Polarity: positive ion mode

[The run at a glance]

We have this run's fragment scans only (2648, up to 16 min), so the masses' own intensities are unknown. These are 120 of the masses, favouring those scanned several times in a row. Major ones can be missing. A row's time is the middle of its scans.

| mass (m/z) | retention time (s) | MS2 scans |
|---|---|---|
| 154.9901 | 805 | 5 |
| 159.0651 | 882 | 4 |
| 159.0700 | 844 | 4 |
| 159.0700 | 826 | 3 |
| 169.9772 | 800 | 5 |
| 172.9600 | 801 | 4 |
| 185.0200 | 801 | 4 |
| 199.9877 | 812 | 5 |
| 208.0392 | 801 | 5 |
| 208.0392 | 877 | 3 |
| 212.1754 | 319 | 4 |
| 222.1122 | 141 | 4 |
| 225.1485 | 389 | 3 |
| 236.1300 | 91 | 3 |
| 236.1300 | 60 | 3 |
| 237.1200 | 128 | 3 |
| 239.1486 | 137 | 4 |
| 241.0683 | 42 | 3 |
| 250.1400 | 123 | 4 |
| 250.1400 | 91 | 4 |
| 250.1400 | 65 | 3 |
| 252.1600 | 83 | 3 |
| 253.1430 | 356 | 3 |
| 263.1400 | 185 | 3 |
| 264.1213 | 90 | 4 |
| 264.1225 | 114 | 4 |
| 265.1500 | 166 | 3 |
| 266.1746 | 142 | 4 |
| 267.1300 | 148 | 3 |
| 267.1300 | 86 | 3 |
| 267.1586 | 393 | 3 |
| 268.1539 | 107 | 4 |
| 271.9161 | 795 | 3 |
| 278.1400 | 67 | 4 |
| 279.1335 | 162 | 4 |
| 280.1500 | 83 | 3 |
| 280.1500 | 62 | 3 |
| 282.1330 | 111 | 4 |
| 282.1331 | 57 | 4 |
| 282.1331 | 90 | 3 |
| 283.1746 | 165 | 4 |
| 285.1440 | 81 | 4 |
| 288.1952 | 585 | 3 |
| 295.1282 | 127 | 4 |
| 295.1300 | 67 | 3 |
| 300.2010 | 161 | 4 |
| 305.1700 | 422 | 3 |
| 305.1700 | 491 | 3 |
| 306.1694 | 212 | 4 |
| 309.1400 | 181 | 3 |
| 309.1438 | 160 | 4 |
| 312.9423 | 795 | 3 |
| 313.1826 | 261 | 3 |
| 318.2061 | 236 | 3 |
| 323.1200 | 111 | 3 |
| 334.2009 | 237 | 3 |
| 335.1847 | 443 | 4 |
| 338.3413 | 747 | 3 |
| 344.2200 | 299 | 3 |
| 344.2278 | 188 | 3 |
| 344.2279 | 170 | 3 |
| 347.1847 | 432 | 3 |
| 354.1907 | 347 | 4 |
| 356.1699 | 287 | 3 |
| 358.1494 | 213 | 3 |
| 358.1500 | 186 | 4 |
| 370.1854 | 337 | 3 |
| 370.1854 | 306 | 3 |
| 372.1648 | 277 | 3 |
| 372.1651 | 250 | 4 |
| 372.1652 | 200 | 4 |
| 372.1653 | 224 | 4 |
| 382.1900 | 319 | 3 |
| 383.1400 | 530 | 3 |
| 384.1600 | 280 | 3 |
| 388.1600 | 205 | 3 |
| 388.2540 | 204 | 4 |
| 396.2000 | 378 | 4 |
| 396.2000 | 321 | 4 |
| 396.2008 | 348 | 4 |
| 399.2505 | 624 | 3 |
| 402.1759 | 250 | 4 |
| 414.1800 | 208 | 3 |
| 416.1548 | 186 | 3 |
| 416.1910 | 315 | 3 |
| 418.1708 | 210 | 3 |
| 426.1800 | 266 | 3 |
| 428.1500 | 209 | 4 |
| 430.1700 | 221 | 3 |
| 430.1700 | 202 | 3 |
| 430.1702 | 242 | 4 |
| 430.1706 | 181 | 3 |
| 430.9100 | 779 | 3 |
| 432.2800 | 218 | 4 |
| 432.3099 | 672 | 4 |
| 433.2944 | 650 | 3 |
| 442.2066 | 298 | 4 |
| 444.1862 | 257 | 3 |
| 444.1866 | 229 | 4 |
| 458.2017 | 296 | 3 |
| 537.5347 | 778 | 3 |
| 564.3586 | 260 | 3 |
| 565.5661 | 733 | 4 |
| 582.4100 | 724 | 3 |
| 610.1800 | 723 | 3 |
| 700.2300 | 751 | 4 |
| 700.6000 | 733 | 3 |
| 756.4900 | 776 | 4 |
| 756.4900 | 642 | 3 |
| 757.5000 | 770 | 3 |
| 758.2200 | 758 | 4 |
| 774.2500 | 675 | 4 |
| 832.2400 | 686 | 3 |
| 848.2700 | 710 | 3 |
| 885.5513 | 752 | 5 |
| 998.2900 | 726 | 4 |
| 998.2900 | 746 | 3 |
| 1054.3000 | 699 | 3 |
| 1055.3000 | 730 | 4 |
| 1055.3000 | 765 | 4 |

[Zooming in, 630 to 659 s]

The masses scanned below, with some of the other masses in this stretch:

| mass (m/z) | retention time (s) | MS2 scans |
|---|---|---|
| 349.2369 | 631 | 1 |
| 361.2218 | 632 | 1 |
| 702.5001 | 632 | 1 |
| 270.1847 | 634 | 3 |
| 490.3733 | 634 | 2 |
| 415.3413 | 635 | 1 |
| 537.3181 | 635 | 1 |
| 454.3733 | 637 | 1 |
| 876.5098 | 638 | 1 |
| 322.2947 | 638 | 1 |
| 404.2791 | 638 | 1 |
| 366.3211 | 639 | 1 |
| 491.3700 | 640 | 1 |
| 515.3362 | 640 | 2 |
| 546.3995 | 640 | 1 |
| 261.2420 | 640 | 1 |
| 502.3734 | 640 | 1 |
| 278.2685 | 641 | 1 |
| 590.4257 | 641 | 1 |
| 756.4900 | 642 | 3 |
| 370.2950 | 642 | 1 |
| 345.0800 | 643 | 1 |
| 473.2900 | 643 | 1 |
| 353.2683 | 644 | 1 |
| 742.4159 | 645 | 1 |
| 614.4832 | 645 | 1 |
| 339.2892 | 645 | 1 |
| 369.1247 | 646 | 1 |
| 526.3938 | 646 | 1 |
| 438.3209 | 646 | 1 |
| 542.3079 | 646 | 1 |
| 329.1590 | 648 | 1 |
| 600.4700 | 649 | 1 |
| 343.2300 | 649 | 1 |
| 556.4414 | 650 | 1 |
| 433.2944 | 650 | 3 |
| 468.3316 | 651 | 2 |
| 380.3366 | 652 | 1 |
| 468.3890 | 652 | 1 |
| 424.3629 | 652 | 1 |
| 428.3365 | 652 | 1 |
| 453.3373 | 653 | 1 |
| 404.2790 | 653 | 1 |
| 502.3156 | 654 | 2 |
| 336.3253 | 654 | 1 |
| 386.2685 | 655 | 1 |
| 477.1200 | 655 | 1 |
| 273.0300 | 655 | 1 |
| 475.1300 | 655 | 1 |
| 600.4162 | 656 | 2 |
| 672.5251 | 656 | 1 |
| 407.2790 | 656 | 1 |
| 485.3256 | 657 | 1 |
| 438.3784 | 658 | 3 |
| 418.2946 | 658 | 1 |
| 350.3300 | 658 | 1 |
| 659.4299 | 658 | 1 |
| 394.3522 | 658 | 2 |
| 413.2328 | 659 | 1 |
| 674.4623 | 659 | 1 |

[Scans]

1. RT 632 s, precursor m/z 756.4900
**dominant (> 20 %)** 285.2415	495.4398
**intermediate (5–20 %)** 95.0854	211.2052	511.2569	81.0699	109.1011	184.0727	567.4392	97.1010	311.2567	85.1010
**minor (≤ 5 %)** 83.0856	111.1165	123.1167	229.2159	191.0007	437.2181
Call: Lipid: SQDG 14:0_14:0 (C37H70O12S, [M+NH4]+).
Assigned peaks:
  81.0699 C6H9+
  83.0856 C6H11+
  85.1010 C6H13+
  95.0854 C7H11+
  97.1010 C7H13+
  109.1011 C8H13+
  111.1165 C8H15+
  123.1167 C9H15+
  211.2052 C14H27O+
  285.2415 C17H33O3+
  311.2567 C19H35O3+
  495.4398 C31H59O4+
  511.2569 C23H43O10S+

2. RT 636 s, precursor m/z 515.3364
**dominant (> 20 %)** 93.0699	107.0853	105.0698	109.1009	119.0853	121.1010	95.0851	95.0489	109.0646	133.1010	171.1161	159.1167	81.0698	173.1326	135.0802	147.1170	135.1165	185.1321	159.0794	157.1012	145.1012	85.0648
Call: C31H47O6+; most likely C31H46O6 as [M+H]+. No structure assigned. Estimated probability 0.73.
Chance of each structure for C31H46O6 [M+H]+:
  Globostellatic acid D, G, COC(C=CC(C)=CC=CC(C)=C1C(=O)CC2C1(C)CCC1C2(C)CCC(O)C1(C)C(=O)O)C(C)(C)O 43%
  none of these 57%
Assigned peaks:
  81.0698 C6H9+
  85.0648 C5H9O+
  93.0699 C7H9+
  95.0489 C6H7O+
  95.0851 C7H11+
  105.0698 C8H9+
  107.0853 C8H11+
  109.0646 C7H9O+
  109.1009 C8H13+
  119.0853 C9H11+
  135.0802 C9H11O+
  135.1165 C10H15+
  147.1170 C11H15+
  157.1012 C12H13+
  159.0794 C11H11O+
  159.1167 C12H15+
  171.1161 C13H15+
  173.1326 C13H17+
  185.1321 C14H17+

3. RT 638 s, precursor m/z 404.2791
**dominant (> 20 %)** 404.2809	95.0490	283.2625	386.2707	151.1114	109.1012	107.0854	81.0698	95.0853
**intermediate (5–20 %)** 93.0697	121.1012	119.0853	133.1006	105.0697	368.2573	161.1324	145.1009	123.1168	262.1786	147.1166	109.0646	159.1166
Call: Composition C24H38NO4+; not identified further. Estimated probability 0.99.
Assigned peaks:
  81.0698 C6H9+
  93.0697 C7H9+
  95.0490 C6H7O+
  95.0853 C7H11+
  105.0697 C8H9+
  107.0854 C8H11+
  109.0646 C7H9O+
  109.1012 C8H13+
  119.0853 C9H11+
  123.1168 C9H15+
  147.1166 C11H15+
  151.1114 C10H15O+
  159.1166 C12H15+
  161.1324 C12H17+
  262.1786 C16H24NO2+
  283.2625 C18H35O2+
  368.2573 C24H34NO2+ loss of 2 H2O
  404.2809 C24H38NO4+ (precursor)

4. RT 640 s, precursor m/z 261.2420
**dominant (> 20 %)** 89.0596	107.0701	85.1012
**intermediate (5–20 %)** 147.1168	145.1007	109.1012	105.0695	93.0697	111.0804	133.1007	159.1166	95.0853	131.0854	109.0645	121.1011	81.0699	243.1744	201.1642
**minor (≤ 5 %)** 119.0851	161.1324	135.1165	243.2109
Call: [M+H]+ of C15H32O3; a weak lead is 2-(2-undecoxyethoxy)ethanol, CCCCCCCCCCCOCCOCCO or something close to it. Estimated probability 0.50.
Chance of each structure for C15H32O3 [M+H]+:
  2-(2-undecoxyethoxy)ethanol, CCCCCCCCCCCOCCOCCO 24%
  none of these 76%
Assigned peaks:
  81.0699 C6H9+
  85.1012 C6H13+
  93.0697 C7H9+
  95.0853 C7H11+
  107.0701 C4H11O3+
  109.1012 C8H13+
  111.0804 C7H11O+
  135.1165 C10H15+

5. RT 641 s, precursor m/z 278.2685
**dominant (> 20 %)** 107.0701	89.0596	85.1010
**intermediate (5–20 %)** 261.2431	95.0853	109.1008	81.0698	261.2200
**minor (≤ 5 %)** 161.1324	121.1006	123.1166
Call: Comes out with scan 4, and together they fit one molecule, C15H32O3, as [M+H]+ there and [M+NH4]+ here. That would make the ion C15H36NO3+.
Chance of each structure for C15H32O3 [M+NH4]+:
  2-(2-undecoxyethoxy)ethanol, CCCCCCCCCCCOCCOCCO 40%
  2-[2-(9-methyldecoxy)ethoxy]ethanol, CC(C)CCCCCCCCOCCOCCO 5%
  none of these 55%
Assigned peaks:
  81.0698 C6H9+
  85.1010 C6H13+
  95.0853 C7H11+
  107.0701 C4H11O3+
  109.1008 C8H13+

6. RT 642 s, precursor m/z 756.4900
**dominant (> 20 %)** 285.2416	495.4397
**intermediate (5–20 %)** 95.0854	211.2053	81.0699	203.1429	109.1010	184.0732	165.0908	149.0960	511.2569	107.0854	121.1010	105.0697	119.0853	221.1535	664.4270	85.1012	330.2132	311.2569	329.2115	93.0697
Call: Fragments are those of a sulfoquinovosyldiacylglycerol. Mass fits SQDG 14:0_14:0, C37H70O12S, as [M+NH4]+.
Assigned peaks:
  81.0699 C6H9+
  85.1012 C6H13+
  93.0697 C7H9+
  95.0854 C7H11+
  105.0697 C8H9+
  107.0854 C8H11+
  109.1010 C8H13+
  119.0853 C9H11+
  149.0960 C10H13O+
  165.0908 C10H13O2+
  203.1429 C14H19O+
  211.2053 C14H27O+
  221.1535 C14H21O2+
  285.2416 C17H33O3+
  311.2569 C19H35O3+
  495.4397 C31H59O4+
  511.2569 C23H43O10S+
  664.4270 C33H62NO12+

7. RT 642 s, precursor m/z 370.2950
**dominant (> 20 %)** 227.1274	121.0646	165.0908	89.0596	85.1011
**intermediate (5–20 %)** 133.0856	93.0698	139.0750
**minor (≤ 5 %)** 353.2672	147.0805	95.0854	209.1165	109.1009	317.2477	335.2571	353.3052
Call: C21H40NO4+; most likely C21H36O4 as [M+NH4]+. No structure assigned. Estimated probability 0.98. Class: Phenol ethers.
Chance of each structure for C21H36O4 [M+NH4]+:
  CCCCCCC(C)(C)c1ccc(OCCOCCOCCO)cc1 29%
  none of these 71%
Assigned peaks:
  85.1011 C6H13+
  93.0698 C7H9+
  95.0854 C7H11+
  121.0646 C8H9O+
  139.0750 C8H11O2+
  147.0805 C10H11O+
  165.0908 C10H13O2+
  227.1274 C12H19O4+
  353.2672 C21H37O4+ loss of NH3

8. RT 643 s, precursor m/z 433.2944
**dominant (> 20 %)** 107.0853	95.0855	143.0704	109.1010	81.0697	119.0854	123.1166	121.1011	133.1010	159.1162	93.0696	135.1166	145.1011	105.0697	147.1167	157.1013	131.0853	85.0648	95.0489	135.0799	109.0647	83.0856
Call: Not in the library, but it fragments like 5-[5-(acetyloxymethyl)-1,2,4a-trimethyl-7-oxo-3,4,8,8a-tetrahydro-2H-naphthalen-1-yl]-3-methylpentanoic acid (CC(=O)OCC1=CC(=O)CC2C1(C)CCC(C)C2(C)CCC(C)CC(=O)O) offset by +54.0470 = +C4H6. So [M+H]+ of C26H40O5. Treat the relationship as a lead only.
Assigned peaks:
  81.0697 C6H9+
  83.0856 C6H11+
  93.0696 C7H9+
  95.0855 C7H11+
  105.0697 C8H9+
  107.0853 C8H11+
  109.0647 C7H9O+
  109.1010 C8H13+
  119.0854 C9H11+
  123.1166 C9H15+
  131.0853 C10H11+
  135.0799 C9H11O+
  135.1166 C10H15+
  147.1167 C11H15+
  157.1013 C12H13+
  159.1162 C12H15+

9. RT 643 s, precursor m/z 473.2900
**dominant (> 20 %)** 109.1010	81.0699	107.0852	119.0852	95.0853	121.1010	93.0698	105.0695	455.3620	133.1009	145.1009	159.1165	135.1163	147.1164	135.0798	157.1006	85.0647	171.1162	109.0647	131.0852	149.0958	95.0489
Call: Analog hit: Gamabufotalin | CC12CCC(O)CC1CCC1C2C(O)CC2(C)C(c3ccc(=O)oc3)CCC12O | [M+H]+ | delta +70.0419 | +C4H6O. Formula C28H40O6, [M+H]+. Treat the relationship as a lead only.
Assigned peaks:
  81.0699 C6H9+
  93.0698 C7H9+
  95.0489 C6H7O+
  95.0853 C7H11+
  105.0695 C8H9+
  107.0852 C8H11+
  109.1010 C8H13+
  119.0852 C9H11+
  131.0852 C10H11+
  135.1163 C10H15+
  147.1164 C11H15+
  149.0958 C10H13O+
  157.1006 C12H13+
  159.1165 C12H15+
  171.1162 C13H15+

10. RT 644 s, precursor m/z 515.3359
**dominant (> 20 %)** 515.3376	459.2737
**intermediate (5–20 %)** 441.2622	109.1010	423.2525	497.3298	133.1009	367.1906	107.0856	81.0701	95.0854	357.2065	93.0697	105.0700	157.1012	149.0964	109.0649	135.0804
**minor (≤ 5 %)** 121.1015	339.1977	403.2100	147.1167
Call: Composition C31H47O6+; not identified further. Estimated probability 0.97.
Chance of each structure for C31H46O6 [M+H]+:
  CCC(C)C(=O)C1=C(O)C2(CC3C(CCC3(C)O)C(C)(O)C2)C(=O)C(CC=C(C)C)(CC=C(C)C)C1=O 7%
  CC(C)=CCC1(CC=C(C)C)C(=O)C(C(=O)CC(C)C)=C(O)C2(CC3C(CCC3(C)O)C(C)(O)C2)C1=O 3%
  none of these 90%
Assigned peaks:
  81.0701 C6H9+
  93.0697 C7H9+
  95.0854 C7H11+
  105.0700 C8H9+
  107.0856 C8H11+
  109.0649 C7H9O+
  109.1010 C8H13+
  135.0804 C9H11O+
  147.1167 C11H15+
  149.0964 C10H13O+
  157.1012 C12H13+
  357.2065 C22H29O4+
  403.2100 C23H31O6+
  441.2622 C27H37O5+ loss of C4H10O
  459.2737 C27H39O6+ loss of C4H8
  515.3376 C31H47O6+ (precursor)

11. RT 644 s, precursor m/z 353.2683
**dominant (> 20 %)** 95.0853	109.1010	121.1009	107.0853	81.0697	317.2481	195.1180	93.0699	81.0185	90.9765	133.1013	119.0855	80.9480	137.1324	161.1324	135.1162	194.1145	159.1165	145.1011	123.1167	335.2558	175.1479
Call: Comes out with scan 7, and the two masses fit one molecule, C21H36O4, as [M+NH4]+ there and [M+H]+ here. The ion is then C21H37O4+.
Assigned peaks:
  81.0697 C6H9+
  93.0699 C7H9+
  95.0853 C7H11+
  107.0853 C8H11+
  109.1010 C8H13+
  119.0855 C9H11+
  123.1167 C9H15+
  135.1162 C10H15+
  137.1324 C10H17+
  159.1165 C12H15+
  161.1324 C12H17+
  175.1479 C13H19+

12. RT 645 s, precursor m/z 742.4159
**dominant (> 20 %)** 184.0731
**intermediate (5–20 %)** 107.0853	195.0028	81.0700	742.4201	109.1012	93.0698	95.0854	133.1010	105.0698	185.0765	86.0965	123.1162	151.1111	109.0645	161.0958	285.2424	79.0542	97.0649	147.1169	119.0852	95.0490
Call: By mass alone: 151.1111 C10H15O+, 147.1169 C11H15+, 123.1162 C9H15+, 119.0852 C9H11+, 109.1012 C8H13+, 109.0645 C7H9O+, 107.0853 C8H11+, 105.0698 C8H9+, 97.0649 C6H9O+, 95.0854 C7H11+, 95.0490 C6H7O+, 93.0698 C7H9+, 86.0965 C5H12N+, 81.0700 C6H9+, 79.0542 C6H7+.

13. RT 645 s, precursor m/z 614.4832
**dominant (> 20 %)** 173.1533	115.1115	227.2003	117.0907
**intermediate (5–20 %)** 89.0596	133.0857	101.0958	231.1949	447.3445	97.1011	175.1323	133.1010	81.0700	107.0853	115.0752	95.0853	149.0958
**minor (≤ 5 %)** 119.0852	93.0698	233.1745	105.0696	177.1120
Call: C31H68NO10+; most likely C31H64O10 as [M+NH4]+. No structure assigned. Estimated probability 0.94. Class: Organooxygen compounds.
Chance of each structure for C31H64O10 [M+NH4]+:
  CCCCOCC(C)OCC(C)OCC(C)OCC(C)OCC(C)OCC(C)OCC(C)OCC(C)OCC(C)O 43%
  CCCCOC(C)COC(C)COC(C)COC(C)COC(C)COC(C)COC(C)COC(C)COC(C)CO 14%
  none of these 43%
Assigned peaks:
  81.0700 C6H9+
  89.0596 C4H9O2+
  93.0698 C7H9+
  95.0853 C7H11+
  97.1011 C7H13+
  101.0958 C6H13O+
  107.0853 C8H11+
  115.0752 C6H11O2+
  115.1115 C7H15O+
  117.0907 C6H13O2+
  119.0852 C9H11+
  149.0958 C10H13O+
  173.1533 C10H21O2+
  175.1323 C9H19O3+
  227.2003 C14H27O2+
  231.1949 C13H27O3+

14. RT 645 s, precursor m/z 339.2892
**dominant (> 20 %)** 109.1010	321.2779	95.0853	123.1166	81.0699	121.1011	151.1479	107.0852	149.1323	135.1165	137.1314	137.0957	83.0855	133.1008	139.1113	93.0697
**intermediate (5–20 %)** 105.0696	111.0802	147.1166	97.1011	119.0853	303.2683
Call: Composition C21H39O3+; not identified further. Estimated probability 0.99.
Assigned peaks:
  81.0699 C6H9+
  83.0855 C6H11+
  93.0697 C7H9+
  95.0853 C7H11+
  97.1011 C7H13+
  105.0696 C8H9+
  107.0852 C8H11+
  109.1010 C8H13+
  111.0802 C7H11O+
  119.0853 C9H11+
  123.1166 C9H15+
  135.1165 C10H15+
  137.0957 C9H13O+
  137.1314 C10H17+
  139.1113 C9H15O+
  147.1166 C11H15+
  149.1323 C11H17+
  151.1479 C11H19+
  303.2683 C21H35O+ loss of 2 H2O
  321.2779 C21H37O2+ loss of H2O

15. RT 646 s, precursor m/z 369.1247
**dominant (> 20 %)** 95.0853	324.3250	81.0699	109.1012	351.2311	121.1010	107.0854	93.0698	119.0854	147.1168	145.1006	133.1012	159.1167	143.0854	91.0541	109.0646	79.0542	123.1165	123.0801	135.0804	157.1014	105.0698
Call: C21H22O4P+; most likely C21H21O4P as [M+H]+. No structure assigned. Estimated probability 0.88. Class: Organic phosphoric acids and derivatives. This scan alone may not settle the call.
Assigned peaks:
  79.0542 C6H7+
  81.0699 C6H9+
  91.0541 C7H7+
  93.0698 C7H9+
  95.0853 C7H11+
  105.0698 C8H9+
  107.0854 C8H11+
  109.0646 C7H9O+
  109.1012 C8H13+
  119.0854 C9H11+
  123.0801 C8H11O+
  123.1165 C9H15+
  135.0804 C9H11O+
  143.0854 C11H11+
  147.1168 C11H15+
  157.1014 C12H13+
  159.1167 C12H15+

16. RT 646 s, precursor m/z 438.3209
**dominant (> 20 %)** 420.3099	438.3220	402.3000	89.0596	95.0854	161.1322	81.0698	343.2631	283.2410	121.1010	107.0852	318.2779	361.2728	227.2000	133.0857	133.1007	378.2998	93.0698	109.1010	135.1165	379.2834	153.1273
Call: Composition C25H44NO5+; not identified further. Estimated probability 0.99.
Assigned peaks:
  81.0698 C6H9+
  93.0698 C7H9+
  95.0854 C7H11+
  107.0852 C8H11+
  109.1010 C8H13+
  135.1165 C10H15+
  153.1273 C10H17O+
  161.1322 C12H17+
  227.2000 C14H27O2+
  318.2779 C21H36NO+
  343.2631 C23H35O2+
  361.2728 C23H37O3+ loss of C2H7NO2
  378.2998 C23H40NO3+ loss of C2H4O2
  379.2834 C23H39O4+ loss of C2H5NO
  402.3000 C25H40NO3+ loss of 2 H2O
  420.3099 C25H42NO4+ loss of H2O
  438.3220 C25H44NO5+ (precursor)

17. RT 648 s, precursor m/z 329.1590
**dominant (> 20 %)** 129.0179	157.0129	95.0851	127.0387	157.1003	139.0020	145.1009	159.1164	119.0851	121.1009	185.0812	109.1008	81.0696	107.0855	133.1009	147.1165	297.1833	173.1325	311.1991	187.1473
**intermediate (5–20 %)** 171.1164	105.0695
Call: Composition C16H25O7+; not identified further. Estimated probability 0.97.
Assigned peaks:
  81.0696 C6H9+
  95.0851 C7H11+
  105.0695 C8H9+
  107.0855 C8H11+
  109.1008 C8H13+
  119.0851 C9H11+
  127.0387 C6H7O3+
  129.0179 C5H5O4+
  147.1165 C11H15+
  157.0129 C6H5O5+
  157.1003 C12H13+
  159.1164 C12H15+
  171.1164 C13H15+
  173.1325 C13H17+
  185.0812 C9H13O4+
  187.1473 C14H19+

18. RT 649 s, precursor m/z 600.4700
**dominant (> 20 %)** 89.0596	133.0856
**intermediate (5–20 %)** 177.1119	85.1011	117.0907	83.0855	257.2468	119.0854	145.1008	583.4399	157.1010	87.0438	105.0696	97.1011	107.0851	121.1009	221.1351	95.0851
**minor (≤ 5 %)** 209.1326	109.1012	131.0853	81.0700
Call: Level 3: C30H62O10 | [M+NH4]+ | Polidocanol or isomer | CCCCCCCCCCCCOCCOCCOCCOCCOCCOCCOCCOCCOCCO Chain isomers are possible. Compound class: Organic oxygen compounds > Organooxygen compounds.
Assigned peaks:
  83.0855 C6H11+
  85.1011 C6H13+
  87.0438 C4H7O2+
  89.0596 C4H9O2+
  97.1011 C7H13+
  117.0907 C6H13O2+
  177.1119 C8H17O4+
  257.2468 C16H33O2+
  583.4399 C30H63O10+ loss of NH3

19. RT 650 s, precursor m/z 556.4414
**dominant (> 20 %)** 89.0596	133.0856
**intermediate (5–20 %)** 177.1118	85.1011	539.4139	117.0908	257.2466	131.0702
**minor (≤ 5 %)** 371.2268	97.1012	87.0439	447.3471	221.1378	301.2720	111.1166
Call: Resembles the [M+NH4]+ spectrum of Polidocanol (CCCCCCCCCCCCOCCOCCOCCOCCOCCOCCOCCOCCOCCO, m/z 600.4681); the precursor differs by -C2H4O. So [M+NH4]+ of C28H58O9. The formula is firmer than the structure.
Assigned peaks:
  85.1011 C6H13+
  87.0439 C4H7O2+
  89.0596 C4H9O2+
  97.1012 C7H13+
  111.1166 C8H15+
  117.0908 C6H13O2+
  131.0702 C6H11O3+
  177.1118 C8H17O4+
  221.1378 C10H21O5+
  257.2466 C16H33O2+
  371.2268 C16H35O9+
  539.4139 C28H59O9+ loss of NH3

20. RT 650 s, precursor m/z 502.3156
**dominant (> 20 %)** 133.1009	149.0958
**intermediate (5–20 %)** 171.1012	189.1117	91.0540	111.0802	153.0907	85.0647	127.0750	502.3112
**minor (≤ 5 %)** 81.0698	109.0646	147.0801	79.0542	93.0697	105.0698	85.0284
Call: Level 3: C29H40O6 | [M+NH4]+ | CCCc1ccc(C2OC(C(O)CO)C3OC(c4ccc(CCC)cc4)OC(CCC)C3O2)cc1 or isomer. Belongs to Benzenoids / Benzene and substituted derivatives.
Assigned peaks:
  79.0542 C6H7+
  85.0647 C5H9O+
  91.0540 C7H7+
  105.0698 C8H9+
  109.0646 C7H9O+
  147.0801 C10H11O+
  149.0958 C10H13O+
  153.0907 C9H13O2+
  171.1012 C9H15O3+
  189.1117 C9H17O4+
  502.3112 C29H44NO6+ (precursor)

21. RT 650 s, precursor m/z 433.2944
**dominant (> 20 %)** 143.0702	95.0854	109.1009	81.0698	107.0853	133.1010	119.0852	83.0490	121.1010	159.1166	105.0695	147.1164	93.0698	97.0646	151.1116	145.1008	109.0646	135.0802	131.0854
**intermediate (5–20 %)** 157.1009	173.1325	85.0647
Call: Composition C26H41O5+; not identified further. Estimated probability 1.00.
Assigned peaks:
  81.0698 C6H9+
  83.0490 C5H7O+
  85.0647 C5H9O+
  93.0698 C7H9+
  95.0854 C7H11+
  97.0646 C6H9O+
  105.0695 C8H9+
  107.0853 C8H11+
  109.0646 C7H9O+
  109.1009 C8H13+
  119.0852 C9H11+
  131.0854 C10H11+
  135.0802 C9H11O+
  143.0702 C7H11O3+
  147.1164 C11H15+
  151.1116 C10H15O+
  157.1009 C12H13+
  159.1166 C12H15+
  173.1325 C13H17+

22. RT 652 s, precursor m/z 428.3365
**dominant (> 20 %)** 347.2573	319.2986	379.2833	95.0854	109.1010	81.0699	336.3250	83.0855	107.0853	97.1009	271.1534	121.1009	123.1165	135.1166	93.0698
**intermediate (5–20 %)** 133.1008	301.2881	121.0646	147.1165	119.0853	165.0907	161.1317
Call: Composition C24H46NO5+; not identified further. Estimated probability 1.00.
Assigned peaks:
  81.0699 C6H9+
  83.0855 C6H11+
  93.0698 C7H9+
  95.0854 C7H11+
  97.1009 C7H13+
  107.0853 C8H11+
  109.1010 C8H13+
  119.0853 C9H11+
  121.0646 C8H9O+
  123.1165 C9H15+
  135.1166 C10H15+
  147.1165 C11H15+
  161.1317 C12H17+
  165.0907 C10H13O2+
  271.1534 C14H23O5+
  301.2881 C22H37+
  319.2986 C22H39O+
  336.3250 C22H42NO+ loss of C2H4O4
  347.2573 C22H35O3+
  379.2833 C23H39O4+

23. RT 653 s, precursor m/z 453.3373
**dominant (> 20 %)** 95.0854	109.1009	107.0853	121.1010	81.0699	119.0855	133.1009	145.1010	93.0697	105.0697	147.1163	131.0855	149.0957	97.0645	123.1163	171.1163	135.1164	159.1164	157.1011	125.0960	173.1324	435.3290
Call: Composition C30H45O3+; not identified further. Estimated probability 1.00.
Assigned peaks:
  81.0699 C6H9+
  93.0697 C7H9+
  95.0854 C7H11+
  97.0645 C6H9O+
  105.0697 C8H9+
  107.0853 C8H11+
  109.1009 C8H13+
  119.0855 C9H11+
  123.1163 C9H15+
  125.0960 C8H13O+
  131.0855 C10H11+
  135.1164 C10H15+
  147.1163 C11H15+
  149.0957 C10H13O+
  157.1011 C12H13+
  159.1164 C12H15+
  171.1163 C13H15+
  173.1324 C13H17+

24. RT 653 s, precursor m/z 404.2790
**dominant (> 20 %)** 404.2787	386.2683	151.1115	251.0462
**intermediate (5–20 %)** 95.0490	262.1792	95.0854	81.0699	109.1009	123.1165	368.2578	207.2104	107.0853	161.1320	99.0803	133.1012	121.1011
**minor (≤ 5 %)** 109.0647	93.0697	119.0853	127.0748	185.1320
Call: Composition C24H38NO4+; not identified further. Estimated probability 0.99.
Assigned peaks:
  81.0699 C6H9+
  93.0697 C7H9+
  95.0490 C6H7O+
  95.0854 C7H11+
  99.0803 C6H11O+
  107.0853 C8H11+
  109.0647 C7H9O+
  109.1009 C8H13+
  119.0853 C9H11+
  123.1165 C9H15+
  127.0748 C7H11O2+
  151.1115 C10H15O+
  161.1320 C12H17+
  185.1320 C14H17+
  207.2104 C15H27+
  262.1792 C16H24NO2+
  368.2578 C24H34NO2+ loss of 2 H2O
  386.2683 C24H36NO3+ loss of H2O
  404.2787 C24H38NO4+ (precursor)

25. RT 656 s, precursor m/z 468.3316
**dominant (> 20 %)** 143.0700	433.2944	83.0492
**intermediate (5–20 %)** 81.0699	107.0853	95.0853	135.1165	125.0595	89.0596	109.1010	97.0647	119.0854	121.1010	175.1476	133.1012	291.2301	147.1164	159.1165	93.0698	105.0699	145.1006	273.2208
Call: Composition C26H46NO6+; not identified further. Estimated probability 0.99.
Assigned peaks:
  81.0699 C6H9+
  83.0492 C5H7O+
  93.0698 C7H9+
  95.0853 C7H11+
  97.0647 C6H9O+
  105.0699 C8H9+
  107.0853 C8H11+
  109.1010 C8H13+
  119.0854 C9H11+
  125.0595 C7H9O2+
  135.1165 C10H15+
  143.0700 C7H11O3+
  147.1164 C11H15+
  159.1165 C12H15+
  175.1476 C13H19+
  273.2208 C19H29O+
  433.2944 C26H41O5+ loss of H2O + NH3

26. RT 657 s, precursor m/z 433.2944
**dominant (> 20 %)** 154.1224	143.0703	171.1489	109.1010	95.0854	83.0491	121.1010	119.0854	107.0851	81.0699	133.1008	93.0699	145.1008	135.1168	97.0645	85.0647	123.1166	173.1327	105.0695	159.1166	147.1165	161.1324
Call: Composition C26H41O5+; not identified further. This scan alone may not settle the call. Estimated probability 0.94.
Assigned peaks:
  81.0699 C6H9+
  83.0491 C5H7O+
  85.0647 C5H9O+
  93.0699 C7H9+
  95.0854 C7H11+
  97.0645 C6H9O+
  105.0695 C8H9+
  107.0851 C8H11+
  109.1010 C8H13+
  119.0854 C9H11+
  123.1166 C9H15+
  135.1168 C10H15+
  143.0703 C7H11O3+
  147.1165 C11H15+
  159.1166 C12H15+
  161.1324 C12H17+
  173.1327 C13H17+

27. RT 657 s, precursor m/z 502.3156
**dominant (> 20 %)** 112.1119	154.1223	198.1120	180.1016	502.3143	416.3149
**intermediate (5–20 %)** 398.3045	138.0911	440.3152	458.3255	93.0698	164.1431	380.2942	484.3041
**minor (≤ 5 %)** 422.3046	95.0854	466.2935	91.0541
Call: Composition C29H44NO6+; not identified further. Estimated probability 0.97.
Assigned peaks:
  93.0698 C7H9+
  112.1119 C7H14N+
  138.0911 C8H12NO+
  154.1223 C9H16NO+
  164.1431 C11H18N+
  180.1016 C10H14NO2+
  198.1120 C10H16NO3+
  380.2942 C26H38NO+
  398.3045 C26H40NO2+
  416.3149 C26H42NO3+ loss of C3H2O3
  422.3046 C28H40NO2+ loss of CH4O4
  440.3152 C28H42NO3+ loss of CH2O3
  458.3255 C28H44NO4+ loss of CO2
  484.3041 C29H42NO5+ loss of H2O
  502.3143 C29H44NO6+ (precursor)

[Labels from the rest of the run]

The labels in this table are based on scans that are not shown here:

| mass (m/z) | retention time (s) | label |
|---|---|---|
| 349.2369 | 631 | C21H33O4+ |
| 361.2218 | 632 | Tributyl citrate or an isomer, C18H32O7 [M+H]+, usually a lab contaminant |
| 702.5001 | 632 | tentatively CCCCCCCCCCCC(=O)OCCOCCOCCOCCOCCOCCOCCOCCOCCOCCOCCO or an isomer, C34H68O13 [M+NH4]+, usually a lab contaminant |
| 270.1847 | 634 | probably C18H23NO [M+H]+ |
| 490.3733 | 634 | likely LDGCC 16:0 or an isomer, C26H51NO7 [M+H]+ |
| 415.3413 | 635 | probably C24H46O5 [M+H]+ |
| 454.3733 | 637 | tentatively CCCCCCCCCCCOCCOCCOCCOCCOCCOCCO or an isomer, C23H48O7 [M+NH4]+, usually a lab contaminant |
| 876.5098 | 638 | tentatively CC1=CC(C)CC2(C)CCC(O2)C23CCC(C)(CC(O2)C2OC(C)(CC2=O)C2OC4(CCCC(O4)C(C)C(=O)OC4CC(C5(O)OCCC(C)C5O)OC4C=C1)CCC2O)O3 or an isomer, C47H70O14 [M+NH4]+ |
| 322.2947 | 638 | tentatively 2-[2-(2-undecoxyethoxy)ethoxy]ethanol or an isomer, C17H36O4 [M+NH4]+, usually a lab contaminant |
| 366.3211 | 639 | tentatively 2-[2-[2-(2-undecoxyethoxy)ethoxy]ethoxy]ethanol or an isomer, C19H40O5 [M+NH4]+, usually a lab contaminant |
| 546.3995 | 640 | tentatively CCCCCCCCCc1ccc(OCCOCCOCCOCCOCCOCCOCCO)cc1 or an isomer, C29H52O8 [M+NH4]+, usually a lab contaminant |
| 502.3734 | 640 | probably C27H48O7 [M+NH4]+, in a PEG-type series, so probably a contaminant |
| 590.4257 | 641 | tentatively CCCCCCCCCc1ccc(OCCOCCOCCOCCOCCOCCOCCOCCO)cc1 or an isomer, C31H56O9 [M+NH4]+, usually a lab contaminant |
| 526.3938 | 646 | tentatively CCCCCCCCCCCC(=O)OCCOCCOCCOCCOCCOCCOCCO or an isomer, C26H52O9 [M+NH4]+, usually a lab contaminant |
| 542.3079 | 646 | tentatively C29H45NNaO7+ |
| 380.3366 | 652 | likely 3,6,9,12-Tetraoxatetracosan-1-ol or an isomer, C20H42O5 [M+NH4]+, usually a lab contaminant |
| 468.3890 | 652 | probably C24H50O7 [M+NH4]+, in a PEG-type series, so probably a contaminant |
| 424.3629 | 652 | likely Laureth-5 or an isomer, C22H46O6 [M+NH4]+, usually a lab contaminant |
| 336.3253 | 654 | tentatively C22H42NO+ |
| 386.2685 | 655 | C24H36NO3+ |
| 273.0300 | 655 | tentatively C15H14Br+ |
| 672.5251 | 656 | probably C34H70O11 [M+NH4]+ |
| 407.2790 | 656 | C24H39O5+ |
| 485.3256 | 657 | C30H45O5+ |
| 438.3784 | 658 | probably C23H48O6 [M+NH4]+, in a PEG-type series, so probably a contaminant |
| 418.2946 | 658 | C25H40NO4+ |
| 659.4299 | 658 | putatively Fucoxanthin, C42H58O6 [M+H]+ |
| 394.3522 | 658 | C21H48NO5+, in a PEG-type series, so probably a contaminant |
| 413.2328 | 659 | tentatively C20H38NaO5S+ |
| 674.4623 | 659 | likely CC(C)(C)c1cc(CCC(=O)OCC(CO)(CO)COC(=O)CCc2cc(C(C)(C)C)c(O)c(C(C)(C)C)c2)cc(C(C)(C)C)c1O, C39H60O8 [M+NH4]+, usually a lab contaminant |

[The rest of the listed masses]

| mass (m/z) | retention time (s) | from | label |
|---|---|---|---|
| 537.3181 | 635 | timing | probably [M+Na]+ of the molecule that gives 515.3362 (C31H46O6) |
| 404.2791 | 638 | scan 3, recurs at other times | C24H38NO4+ (perhaps background, or a peak's tail) |
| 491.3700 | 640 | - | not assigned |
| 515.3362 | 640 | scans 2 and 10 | probably C31H46O6 [M+H]+ |
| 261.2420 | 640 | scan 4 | tentatively 2-(2-undecoxyethoxy)ethanol or an isomer, C15H32O3 [M+H]+, usually a lab contaminant |
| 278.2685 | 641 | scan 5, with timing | probably [M+NH4]+ of the molecule that gives 261.2420 (tentatively 2-(2-undecoxyethoxy)ethanol or an isomer), usually a lab contaminant |
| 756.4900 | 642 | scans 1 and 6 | SQDG 14:0_14:0, C37H70O12S [M+NH4]+ |
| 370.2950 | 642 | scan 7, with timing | probably [M+NH4]+ of the molecule that gives 353.2683 (C21H36O4) |
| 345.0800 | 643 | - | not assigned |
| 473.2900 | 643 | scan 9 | probably C28H40O6 [M+H]+ |
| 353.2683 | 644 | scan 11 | probably C21H36O4 [M+H]+ |
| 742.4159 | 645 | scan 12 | not assigned |
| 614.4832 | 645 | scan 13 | probably C31H64O10 [M+NH4]+ |
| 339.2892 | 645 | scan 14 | C21H39O3+ |
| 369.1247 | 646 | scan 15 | probably C21H21O4P [M+H]+ |
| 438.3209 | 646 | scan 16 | C25H44NO5+ |
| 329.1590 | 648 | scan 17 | C16H25O7+ |
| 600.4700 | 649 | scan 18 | tentatively Polidocanol or an isomer, C30H62O10 [M+NH4]+, usually a lab contaminant |
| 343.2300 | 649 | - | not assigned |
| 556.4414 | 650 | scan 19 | probably C28H58O9 [M+NH4]+, in a PEG-type series, so probably a contaminant |
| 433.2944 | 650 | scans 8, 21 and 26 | probably C26H40O5 [M+H]+ |
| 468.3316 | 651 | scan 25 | C26H46NO6+ |
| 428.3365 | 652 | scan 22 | C24H46NO5+ |
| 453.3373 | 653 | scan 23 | C30H45O3+ |
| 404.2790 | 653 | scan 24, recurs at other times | C24H38NO4+ (perhaps background, or a peak's tail) |
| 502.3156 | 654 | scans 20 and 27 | tentatively CCCc1ccc(C2OC(C(O)CO)C3OC(c4ccc(CCC)cc4)OC(CCC)C3O2)cc1 or an isomer, C29H40O6 [M+NH4]+ |
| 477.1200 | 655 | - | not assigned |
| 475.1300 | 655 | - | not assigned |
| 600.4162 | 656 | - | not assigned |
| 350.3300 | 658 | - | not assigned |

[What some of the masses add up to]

- At 640 s, 2 masses probably come from one molecule, C31H46O6: 515.3362 [M+H]+ and 537.3181 [M+Na]+.
- At 640 s, 2 masses probably come from one molecule, tentatively 2-(2-undecoxyethoxy)ethanol or an isomer (C15H32O3), usually a lab contaminant: 261.2420 [M+H]+ and 278.2685 [M+NH4]+.
- At 644 s, 2 masses probably come from one molecule, C21H36O4: 353.2683 [M+H]+ and 370.2950 [M+NH4]+.